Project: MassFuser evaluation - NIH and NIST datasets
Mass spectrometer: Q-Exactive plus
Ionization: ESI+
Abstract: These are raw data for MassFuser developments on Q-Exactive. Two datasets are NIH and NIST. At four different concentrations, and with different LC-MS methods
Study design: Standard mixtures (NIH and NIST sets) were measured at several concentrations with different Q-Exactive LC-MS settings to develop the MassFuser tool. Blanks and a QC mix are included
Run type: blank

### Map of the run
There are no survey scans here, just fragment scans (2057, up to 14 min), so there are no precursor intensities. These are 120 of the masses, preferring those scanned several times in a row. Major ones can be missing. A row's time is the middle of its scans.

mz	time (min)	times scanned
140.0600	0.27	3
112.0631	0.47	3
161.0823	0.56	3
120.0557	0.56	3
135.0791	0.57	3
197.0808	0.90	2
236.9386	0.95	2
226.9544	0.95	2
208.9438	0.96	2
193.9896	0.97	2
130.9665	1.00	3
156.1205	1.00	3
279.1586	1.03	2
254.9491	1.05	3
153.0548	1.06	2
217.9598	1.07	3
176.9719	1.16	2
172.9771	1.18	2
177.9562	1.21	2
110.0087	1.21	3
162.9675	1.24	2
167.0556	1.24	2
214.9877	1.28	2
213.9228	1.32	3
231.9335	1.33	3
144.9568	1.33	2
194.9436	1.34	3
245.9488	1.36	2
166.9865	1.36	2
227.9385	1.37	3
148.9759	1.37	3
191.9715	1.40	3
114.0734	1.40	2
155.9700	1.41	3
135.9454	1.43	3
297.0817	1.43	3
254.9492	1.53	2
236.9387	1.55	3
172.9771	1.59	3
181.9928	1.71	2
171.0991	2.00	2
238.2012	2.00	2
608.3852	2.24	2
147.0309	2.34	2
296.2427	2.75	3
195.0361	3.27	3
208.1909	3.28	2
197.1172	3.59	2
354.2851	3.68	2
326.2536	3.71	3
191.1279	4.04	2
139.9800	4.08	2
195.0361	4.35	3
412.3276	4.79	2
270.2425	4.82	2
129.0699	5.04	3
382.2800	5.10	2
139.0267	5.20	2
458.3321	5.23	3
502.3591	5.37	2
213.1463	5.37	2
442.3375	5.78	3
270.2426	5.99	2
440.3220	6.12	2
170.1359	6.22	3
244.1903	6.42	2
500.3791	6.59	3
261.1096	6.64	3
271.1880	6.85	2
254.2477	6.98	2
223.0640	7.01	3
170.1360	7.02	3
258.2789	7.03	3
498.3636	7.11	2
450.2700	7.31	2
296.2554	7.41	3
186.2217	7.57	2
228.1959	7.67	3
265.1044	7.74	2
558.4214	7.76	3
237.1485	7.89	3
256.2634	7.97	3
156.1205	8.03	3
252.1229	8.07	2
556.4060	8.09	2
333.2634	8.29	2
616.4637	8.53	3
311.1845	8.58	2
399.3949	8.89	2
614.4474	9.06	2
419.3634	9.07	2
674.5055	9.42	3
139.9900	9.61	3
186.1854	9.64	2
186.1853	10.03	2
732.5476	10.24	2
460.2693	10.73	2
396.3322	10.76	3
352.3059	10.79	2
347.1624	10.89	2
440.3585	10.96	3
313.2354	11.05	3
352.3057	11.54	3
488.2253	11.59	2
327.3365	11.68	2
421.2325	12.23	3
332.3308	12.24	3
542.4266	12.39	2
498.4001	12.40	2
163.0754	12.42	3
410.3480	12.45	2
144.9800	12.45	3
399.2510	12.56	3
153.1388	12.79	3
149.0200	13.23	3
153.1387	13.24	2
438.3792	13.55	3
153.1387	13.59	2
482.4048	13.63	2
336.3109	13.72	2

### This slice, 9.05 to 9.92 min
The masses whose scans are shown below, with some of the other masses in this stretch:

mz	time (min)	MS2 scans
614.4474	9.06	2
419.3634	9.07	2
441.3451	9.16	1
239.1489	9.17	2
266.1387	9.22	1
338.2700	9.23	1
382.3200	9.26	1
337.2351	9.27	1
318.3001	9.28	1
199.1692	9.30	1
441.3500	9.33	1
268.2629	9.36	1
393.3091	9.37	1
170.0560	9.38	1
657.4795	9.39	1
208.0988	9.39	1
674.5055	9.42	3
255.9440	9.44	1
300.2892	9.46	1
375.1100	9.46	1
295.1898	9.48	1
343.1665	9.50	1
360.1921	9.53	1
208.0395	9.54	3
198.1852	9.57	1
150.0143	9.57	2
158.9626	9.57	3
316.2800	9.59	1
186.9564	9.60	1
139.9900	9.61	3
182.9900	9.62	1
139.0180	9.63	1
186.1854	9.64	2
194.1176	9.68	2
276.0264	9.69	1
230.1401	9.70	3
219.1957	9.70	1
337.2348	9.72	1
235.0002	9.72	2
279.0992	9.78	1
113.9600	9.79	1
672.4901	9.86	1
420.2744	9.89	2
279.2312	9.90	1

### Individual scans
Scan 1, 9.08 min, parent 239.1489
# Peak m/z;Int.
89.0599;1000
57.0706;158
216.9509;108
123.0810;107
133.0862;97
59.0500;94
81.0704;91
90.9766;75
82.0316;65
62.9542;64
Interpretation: [M+H]+ of C10H22O6, probably pentaethylene glycol, OCCOCCOCCOCCOCCO. Likely class: Organooxygen compounds.
Chance of each structure for C10H22O6 [M+H]+:
pentaethylene glycol, OCCOCCOCCOCCOCCO (0.85)
none of these (0.15)
Peak formulas, by exact mass:
133.0862: C6H13O3+ (*CCOCCOCCO)
123.0810: C8H11O+
89.0599: C4H9O2+ (*CCOCCO)
81.0704: C6H9+
59.0500: C3H7O+
57.0706: C4H9+

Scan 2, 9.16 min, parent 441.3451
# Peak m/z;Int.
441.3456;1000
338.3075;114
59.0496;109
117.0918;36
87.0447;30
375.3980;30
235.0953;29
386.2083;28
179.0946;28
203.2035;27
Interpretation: Ion C26H46N2NaO2+, likely [M+Na]+ of C26H46N2O2; structure open. Another ion of the same compound would help confirm this.
Peak formulas, by exact mass:
441.3456: C26H46N2NaO2+ precursor
338.3075: C21H40NO2+
179.0946: C10H13NO2+•
117.0918: C6H13O2+
87.0447: C4H7O2+
59.0496: C3H7O+

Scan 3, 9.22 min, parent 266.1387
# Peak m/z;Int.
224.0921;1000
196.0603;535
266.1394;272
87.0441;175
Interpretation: Best ion formula, uncertain: C14H20NO4+.
Peak formulas, by exact mass:
266.1394: C14H20NO4+ precursor
224.0921: C11H14NO4+ (C3H6 lost)
196.0603: C9H10NO4+ (C5H10 lost)
87.0441: C4H7O2+

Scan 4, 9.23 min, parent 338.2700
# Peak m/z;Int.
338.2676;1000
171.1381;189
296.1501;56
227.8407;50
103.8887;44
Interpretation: Best ion formula, uncertain: C20H36NO3+.
Peak formulas, by exact mass:
338.2676: C20H36NO3+ precursor
171.1381: C10H19O2+

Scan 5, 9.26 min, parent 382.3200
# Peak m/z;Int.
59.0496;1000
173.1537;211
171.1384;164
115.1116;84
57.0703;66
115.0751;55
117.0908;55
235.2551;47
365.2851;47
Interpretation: Unknown.

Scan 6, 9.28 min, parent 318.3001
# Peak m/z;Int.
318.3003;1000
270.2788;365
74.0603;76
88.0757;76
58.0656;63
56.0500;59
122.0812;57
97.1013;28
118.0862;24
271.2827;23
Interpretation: Tentatively N,N-bis(2-hydroxyethyl)tetradecan-1-amine oxide, CCCCCCCCCCCCCC[N+]([O-])(CCO)CCO or a related isomer (C18H39NO3, [M+H]+). Likely class: Organonitrogen compounds.
Peak formulas, by exact mass:
318.3003: C18H40NO3+ precursor
270.2788: C17H36NO+ (CH4O2 lost)
122.0812: C4H12NO3+
118.0862: C5H12NO2+
97.1013: C7H13+
88.0757: C4H10NO+
74.0603: C3H8NO+
58.0656: C3H8N+
56.0500: C3H6N+

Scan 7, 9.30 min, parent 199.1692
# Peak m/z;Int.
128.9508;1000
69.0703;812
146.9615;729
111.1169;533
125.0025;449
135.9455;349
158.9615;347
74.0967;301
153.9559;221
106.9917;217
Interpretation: Ion C12H23O2+, likely [M+H]+ of C12H22O2; structure open. Much of the strong signal is not assigned to this ion.

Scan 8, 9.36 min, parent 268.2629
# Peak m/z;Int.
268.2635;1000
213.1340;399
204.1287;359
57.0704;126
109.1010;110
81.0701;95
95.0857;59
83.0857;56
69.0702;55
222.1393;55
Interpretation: Best ion formula, uncertain: C17H34NO+.

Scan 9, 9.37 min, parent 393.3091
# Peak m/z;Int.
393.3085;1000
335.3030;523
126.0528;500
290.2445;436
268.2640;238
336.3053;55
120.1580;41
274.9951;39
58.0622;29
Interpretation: Likely Myristamidopropyl betaine, CCCCCCCCCCCCCC(=O)NCCC[N+](C)(C)CC(=O)[O-] or a close isomer (C21H42N2O3, [M+Na]+). Likely class: Carboxylic acids and derivatives.
Peak formulas, by exact mass:
393.3085: C21H42N2NaO3+ precursor
335.3030: C19H40N2NaO+ (C2H2O2 lost)
290.2445: C17H33NNaO+
268.2640: C17H34NO+
126.0528: C4H9NNaO2+

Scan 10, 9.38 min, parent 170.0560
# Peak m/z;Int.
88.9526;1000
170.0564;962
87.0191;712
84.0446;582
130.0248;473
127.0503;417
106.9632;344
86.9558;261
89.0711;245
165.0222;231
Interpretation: Best ion formula, uncertain: C6H8N3O3+.
Peak formulas, by exact mass:
170.0564: C6H8N3O3+ precursor
130.0248: C3H4N3O3+ (C3H4 lost)
127.0503: C5H7N2O2+ (HNCO lost)
87.0191: C2H3N2O2+ (C4H5NO lost)
84.0446: C4H6NO+ (C2H2N2O2 lost)

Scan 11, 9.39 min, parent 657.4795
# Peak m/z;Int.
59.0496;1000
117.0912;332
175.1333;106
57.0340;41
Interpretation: Best structure, with high confidence: PPG (11), CC(O)COC(C)COC(C)COC(C)COC(C)COC(C)COC(C)COC(C)COC(C)COC(C)COC(C)CO (C33H68O12, [M+H]+). Likely class: Organooxygen compounds.
Chance of each structure for C33H68O12 [M+H]+:
PPG (11), CC(O)COC(C)COC(C)COC(C)COC(C)COC(C)COC(C)COC(C)COC(C)COC(C)COC(C)CO (0.92)
none of these (0.08)
Peak formulas, by exact mass:
175.1333: C9H19O3+
117.0912: C6H13O2+
59.0496: C3H7O+
57.0340: C3H5O+

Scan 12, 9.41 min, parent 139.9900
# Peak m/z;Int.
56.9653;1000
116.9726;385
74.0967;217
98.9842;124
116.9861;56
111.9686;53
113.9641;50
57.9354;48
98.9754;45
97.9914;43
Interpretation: Reads as inorganic or metal-containing ion.

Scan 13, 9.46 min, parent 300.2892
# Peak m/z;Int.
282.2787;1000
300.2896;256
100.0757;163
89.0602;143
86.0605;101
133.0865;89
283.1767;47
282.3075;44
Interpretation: A weak lead: SPB 18:1;O2, C18H37NO2, [M+H]+.
Peak formulas, by exact mass:
300.2896: C18H38NO2+ precursor
282.2787: C18H36NO+ (H2O lost)
100.0757: C5H10NO+
86.0605: C4H8NO+

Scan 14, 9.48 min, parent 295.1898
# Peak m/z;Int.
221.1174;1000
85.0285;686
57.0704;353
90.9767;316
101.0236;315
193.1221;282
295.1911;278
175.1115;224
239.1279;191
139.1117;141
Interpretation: Ion C17H27O4+, likely [M+H]+ of C17H26O4; structure open.
Peak formulas, by exact mass:
295.1911: C17H27O4+ precursor
239.1279: C13H19O4+ (C4H8 lost)
221.1174: C13H17O3+ (C4H10O lost)
193.1221: C12H17O2+
175.1115: C12H15O+
139.1117: C9H15O+
101.0236: C4H5O3+
85.0285: C4H5O2+
57.0704: C4H9+

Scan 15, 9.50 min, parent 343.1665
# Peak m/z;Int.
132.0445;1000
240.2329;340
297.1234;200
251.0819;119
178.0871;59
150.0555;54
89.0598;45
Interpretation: Tentatively CCOC(=O)Nc1ccccc1Cc1ccccc1NC(=O)OCC or a related isomer (C19H22N2O4, [M+H]+). Likely class: Benzene and substituted derivatives.
Chance of each structure for C19H22N2O4 [M+H]+:
CCOC(=O)Nc1ccccc1Cc1ccccc1NC(=O)OCC (0.32)
CCOC(=O)Nc1ccc(Cc2ccc(NC(=O)OCC)cc2)cc1 (0.26)
CCOC(=O)Nc1ccc(Cc2ccccc2NC(=O)OCC)cc1 (0.06)
none of these (0.36)
Peak formulas, by exact mass:
297.1234: C17H17N2O3+ (C2H6O lost)
178.0871: C10H12NO2+
150.0555: C8H8NO2+
132.0445: C8H6NO+

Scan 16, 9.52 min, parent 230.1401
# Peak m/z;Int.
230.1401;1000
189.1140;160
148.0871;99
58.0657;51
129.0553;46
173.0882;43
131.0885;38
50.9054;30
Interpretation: Best ion formula, uncertain: C12H16N5+.
Peak formulas, by exact mass:
230.1401: C12H16N5+ precursor
189.1140: C10H13N4+ (C2H3N lost)
148.0871: C8H10N3+ (C4H6N2 lost)
58.0657: C3H8N+

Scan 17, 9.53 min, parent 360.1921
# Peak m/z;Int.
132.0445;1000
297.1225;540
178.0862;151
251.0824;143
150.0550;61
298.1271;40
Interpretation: Elutes with scan 15, and together they fit one molecule, C19H22N2O4, as [M+H]+ there and [M+NH4]+ here. So this ion is probably C19H26N3O4+.
Chance of each structure for C19H22N2O4 [M+NH4]+:
CCOC(=O)Nc1ccccc1Cc1ccccc1NC(=O)OCC (0.44)
CCOC(=O)Nc1ccc(Cc2ccc(NC(=O)OCC)cc2)cc1 (0.20)
none of these (0.36)
Peak formulas, by exact mass:
297.1225: C17H17N2O3+
178.0862: C10H12NO2+
150.0550: C8H8NO2+
132.0445: C8H6NO+

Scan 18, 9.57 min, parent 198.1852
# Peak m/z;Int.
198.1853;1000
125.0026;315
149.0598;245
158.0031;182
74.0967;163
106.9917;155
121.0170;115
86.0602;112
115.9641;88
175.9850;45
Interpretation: Ion C12H24NO+, likely [M+H]+ of C12H23NO; structure open.

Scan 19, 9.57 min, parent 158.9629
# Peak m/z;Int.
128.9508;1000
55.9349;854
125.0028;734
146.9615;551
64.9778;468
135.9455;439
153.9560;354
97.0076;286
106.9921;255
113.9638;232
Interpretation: Reads as salt cluster ion.

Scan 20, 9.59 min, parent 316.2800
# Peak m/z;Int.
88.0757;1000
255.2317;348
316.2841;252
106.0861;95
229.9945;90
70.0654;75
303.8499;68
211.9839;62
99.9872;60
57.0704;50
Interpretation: Unassigned.

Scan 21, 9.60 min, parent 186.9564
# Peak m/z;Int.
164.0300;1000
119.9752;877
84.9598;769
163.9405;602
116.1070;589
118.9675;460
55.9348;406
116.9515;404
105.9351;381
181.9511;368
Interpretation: Reads as inorganic or metal-containing ion.

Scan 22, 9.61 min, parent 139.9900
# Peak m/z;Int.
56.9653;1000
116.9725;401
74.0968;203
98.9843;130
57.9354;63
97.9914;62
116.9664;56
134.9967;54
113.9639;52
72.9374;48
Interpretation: Reads as inorganic or metal-containing ion.

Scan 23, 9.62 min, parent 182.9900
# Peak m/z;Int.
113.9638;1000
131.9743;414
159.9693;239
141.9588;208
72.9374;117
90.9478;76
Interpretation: Reads as inorganic or metal-containing ion.

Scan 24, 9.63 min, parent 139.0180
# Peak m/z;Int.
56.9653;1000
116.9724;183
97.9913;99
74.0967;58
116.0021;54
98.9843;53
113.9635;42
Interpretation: Reads as inorganic or metal-containing ion.

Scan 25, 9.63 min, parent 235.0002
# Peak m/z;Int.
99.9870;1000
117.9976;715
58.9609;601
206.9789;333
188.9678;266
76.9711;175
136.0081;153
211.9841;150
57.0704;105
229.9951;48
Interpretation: Reads as inorganic or metal-containing ion.

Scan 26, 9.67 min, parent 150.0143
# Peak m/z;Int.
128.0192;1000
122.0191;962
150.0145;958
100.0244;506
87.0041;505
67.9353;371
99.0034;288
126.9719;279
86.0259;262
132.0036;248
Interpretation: Precursor loses H2O to 132.0036, CO to 122.0191.

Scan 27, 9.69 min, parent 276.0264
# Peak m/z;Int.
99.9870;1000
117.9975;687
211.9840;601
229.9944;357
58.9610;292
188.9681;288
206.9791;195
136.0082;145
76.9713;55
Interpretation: Reads as inorganic or metal-containing ion.

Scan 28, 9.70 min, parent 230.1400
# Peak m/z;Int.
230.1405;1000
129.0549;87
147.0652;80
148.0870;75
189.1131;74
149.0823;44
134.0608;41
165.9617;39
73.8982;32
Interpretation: Best ion formula, uncertain: C12H16N5+. The call may need more than this one scan.

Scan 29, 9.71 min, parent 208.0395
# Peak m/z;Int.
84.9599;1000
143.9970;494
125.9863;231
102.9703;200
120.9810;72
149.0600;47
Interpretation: Likely calcium adduct ion: CaC7H10N3O2+.

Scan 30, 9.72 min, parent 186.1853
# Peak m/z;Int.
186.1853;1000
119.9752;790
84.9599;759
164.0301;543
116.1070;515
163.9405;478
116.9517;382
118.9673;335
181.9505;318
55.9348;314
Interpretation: Ion C11H24NO+, likely [M+H]+ of C11H23NO; structure open. Much of the strong signal is not assigned to this ion.

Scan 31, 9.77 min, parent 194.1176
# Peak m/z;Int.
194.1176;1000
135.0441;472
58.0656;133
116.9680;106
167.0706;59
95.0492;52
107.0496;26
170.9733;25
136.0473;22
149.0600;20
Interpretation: Tentatively (4-carboxyphenyl)methyl-trimethylazanium, C[N+](C)(C)Cc1ccc(C(=O)O)cc1 or a related isomer (C11H16NO2, [M]+).
Chance of each structure for C11H16NO2 [M]+:
(4-carboxyphenyl)methyl-trimethylazanium, C[N+](C)(C)Cc1ccc(C(=O)O)cc1 (0.40)
(3-carboxyphenyl)methyl-trimethylazanium, C[N+](C)(C)Cc1cccc(C(=O)O)c1 (0.06)
none of these (0.54)
Peak formulas, by exact mass:
194.1176: C11H16NO2+ precursor
149.0600: C9H9O2+ (C2H7N lost)
135.0441: C8H7O2+ (C3H9N lost)
107.0496: C7H7O+ (C4H9NO lost)
95.0492: C6H7O+ (C5H9NO lost)
58.0656: C3H8N+

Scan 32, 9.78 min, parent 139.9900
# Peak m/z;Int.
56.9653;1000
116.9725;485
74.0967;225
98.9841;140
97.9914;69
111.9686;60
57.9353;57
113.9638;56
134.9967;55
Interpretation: Reads as inorganic or metal-containing ion.

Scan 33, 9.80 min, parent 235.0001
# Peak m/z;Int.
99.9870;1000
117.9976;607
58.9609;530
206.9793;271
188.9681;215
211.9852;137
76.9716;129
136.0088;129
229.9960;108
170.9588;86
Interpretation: Reads as inorganic or metal-containing ion.

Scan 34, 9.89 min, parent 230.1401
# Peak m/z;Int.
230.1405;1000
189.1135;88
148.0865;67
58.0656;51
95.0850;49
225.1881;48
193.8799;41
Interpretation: Best ion formula, uncertain: C12H16N5+. The call may need more than this one scan.
Peak formulas, by exact mass:
230.1405: C12H16N5+ precursor
189.1135: C10H13N4+ (C2H3N lost)
148.0865: C8H10N3+ (C4H6N2 lost)
95.0850: C7H11+
58.0656: C3H8N+

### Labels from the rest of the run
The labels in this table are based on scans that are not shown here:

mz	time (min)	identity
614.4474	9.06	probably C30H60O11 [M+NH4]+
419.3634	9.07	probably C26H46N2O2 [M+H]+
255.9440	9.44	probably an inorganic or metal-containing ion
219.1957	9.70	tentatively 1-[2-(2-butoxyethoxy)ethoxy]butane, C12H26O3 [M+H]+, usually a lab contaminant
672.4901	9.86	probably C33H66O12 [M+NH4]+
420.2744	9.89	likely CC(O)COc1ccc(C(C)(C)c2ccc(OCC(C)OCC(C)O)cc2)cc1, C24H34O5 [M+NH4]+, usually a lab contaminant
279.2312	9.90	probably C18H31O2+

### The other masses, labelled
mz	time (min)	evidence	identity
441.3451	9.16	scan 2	probably C26H46N2O2 [M+Na]+
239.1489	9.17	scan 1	likely pentaethylene glycol, C10H22O6 [M+H]+, usually a lab contaminant
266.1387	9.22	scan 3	tentatively C14H20NO4+
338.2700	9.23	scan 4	tentatively C20H36NO3+
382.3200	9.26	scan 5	unlabelled
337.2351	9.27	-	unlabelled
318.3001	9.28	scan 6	tentatively N,N-bis(2-hydroxyethyl)tetradecan-1-amine oxide or an isomer, C18H39NO3 [M+H]+, usually a lab contaminant
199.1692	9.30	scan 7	probably C12H22O2 [M+H]+ (the spectrum may be mixed)
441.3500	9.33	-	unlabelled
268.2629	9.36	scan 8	tentatively C17H34NO+
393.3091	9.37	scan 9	likely Myristamidopropyl betaine or an isomer, C21H42N2O3 [M+Na]+, usually a lab contaminant
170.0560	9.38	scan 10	tentatively C6H8N3O3+
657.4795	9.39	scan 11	PPG (11), C33H68O12 [M+H]+, usually a lab contaminant
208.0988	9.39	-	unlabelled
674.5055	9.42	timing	probably [M+NH4]+ of the molecule that gives 657.4795 (PPG (11)), usually a lab contaminant
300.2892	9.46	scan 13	tentatively SPB 18:1;O2, C18H37NO2 [M+H]+
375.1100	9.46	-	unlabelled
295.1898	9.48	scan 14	probably C17H26O4 [M+H]+
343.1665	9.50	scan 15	tentatively CCOC(=O)Nc1ccccc1Cc1ccccc1NC(=O)OCC or an isomer, C19H22N2O4 [M+H]+, usually a lab contaminant
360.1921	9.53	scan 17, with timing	probably [M+NH4]+ of the molecule that gives 343.1665 (tentatively CCOC(=O)Nc1ccccc1Cc1ccccc1NC(=O)OCC or an isomer), usually a lab contaminant
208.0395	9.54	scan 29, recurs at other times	probably a calcium adduct ion (perhaps background, or a peak's tail)
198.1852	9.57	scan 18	probably C12H23NO [M+H]+
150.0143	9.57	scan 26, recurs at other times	unlabelled (perhaps background, or a peak's tail)
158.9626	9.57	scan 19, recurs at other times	probably a salt cluster ion (perhaps background, or a peak's tail)
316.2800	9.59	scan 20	unlabelled
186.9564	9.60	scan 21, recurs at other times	probably an inorganic or metal-containing ion (perhaps background, or a peak's tail)
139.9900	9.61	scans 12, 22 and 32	probably an inorganic or metal-containing ion
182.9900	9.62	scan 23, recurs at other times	probably an inorganic or metal-containing ion (perhaps background, or a peak's tail)
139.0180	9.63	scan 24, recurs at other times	probably an inorganic or metal-containing ion (perhaps background, or a peak's tail)
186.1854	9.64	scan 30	probably C11H23NO [M+H]+ (the spectrum may be mixed)
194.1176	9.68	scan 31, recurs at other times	tentatively (4-carboxyphenyl)methyl-trimethylazanium or an isomer, C11H16NO2 [M]+, usually a lab contaminant (perhaps background, or a peak's tail)
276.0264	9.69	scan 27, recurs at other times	probably an inorganic or metal-containing ion (perhaps background, or a peak's tail)
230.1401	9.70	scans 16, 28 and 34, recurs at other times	tentatively C12H16N5+ (perhaps background, or a peak's tail)
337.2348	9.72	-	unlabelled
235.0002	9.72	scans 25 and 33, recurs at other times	probably an inorganic or metal-containing ion (perhaps background, or a peak's tail)
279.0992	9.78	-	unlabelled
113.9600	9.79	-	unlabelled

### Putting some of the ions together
- At 9.39 min, 2 masses probably come from one molecule, PPG (11) (C33H68O12), usually a lab contaminant: 657.4795 [M+H]+ and 674.5055 [M+NH4]+.
- At 9.50 min, 2 masses probably come from one molecule, tentatively CCOC(=O)Nc1ccccc1Cc1ccccc1NC(=O)OCC or an isomer (C19H22N2O4), usually a lab contaminant: 343.1665 [M+H]+ and 360.1921 [M+NH4]+.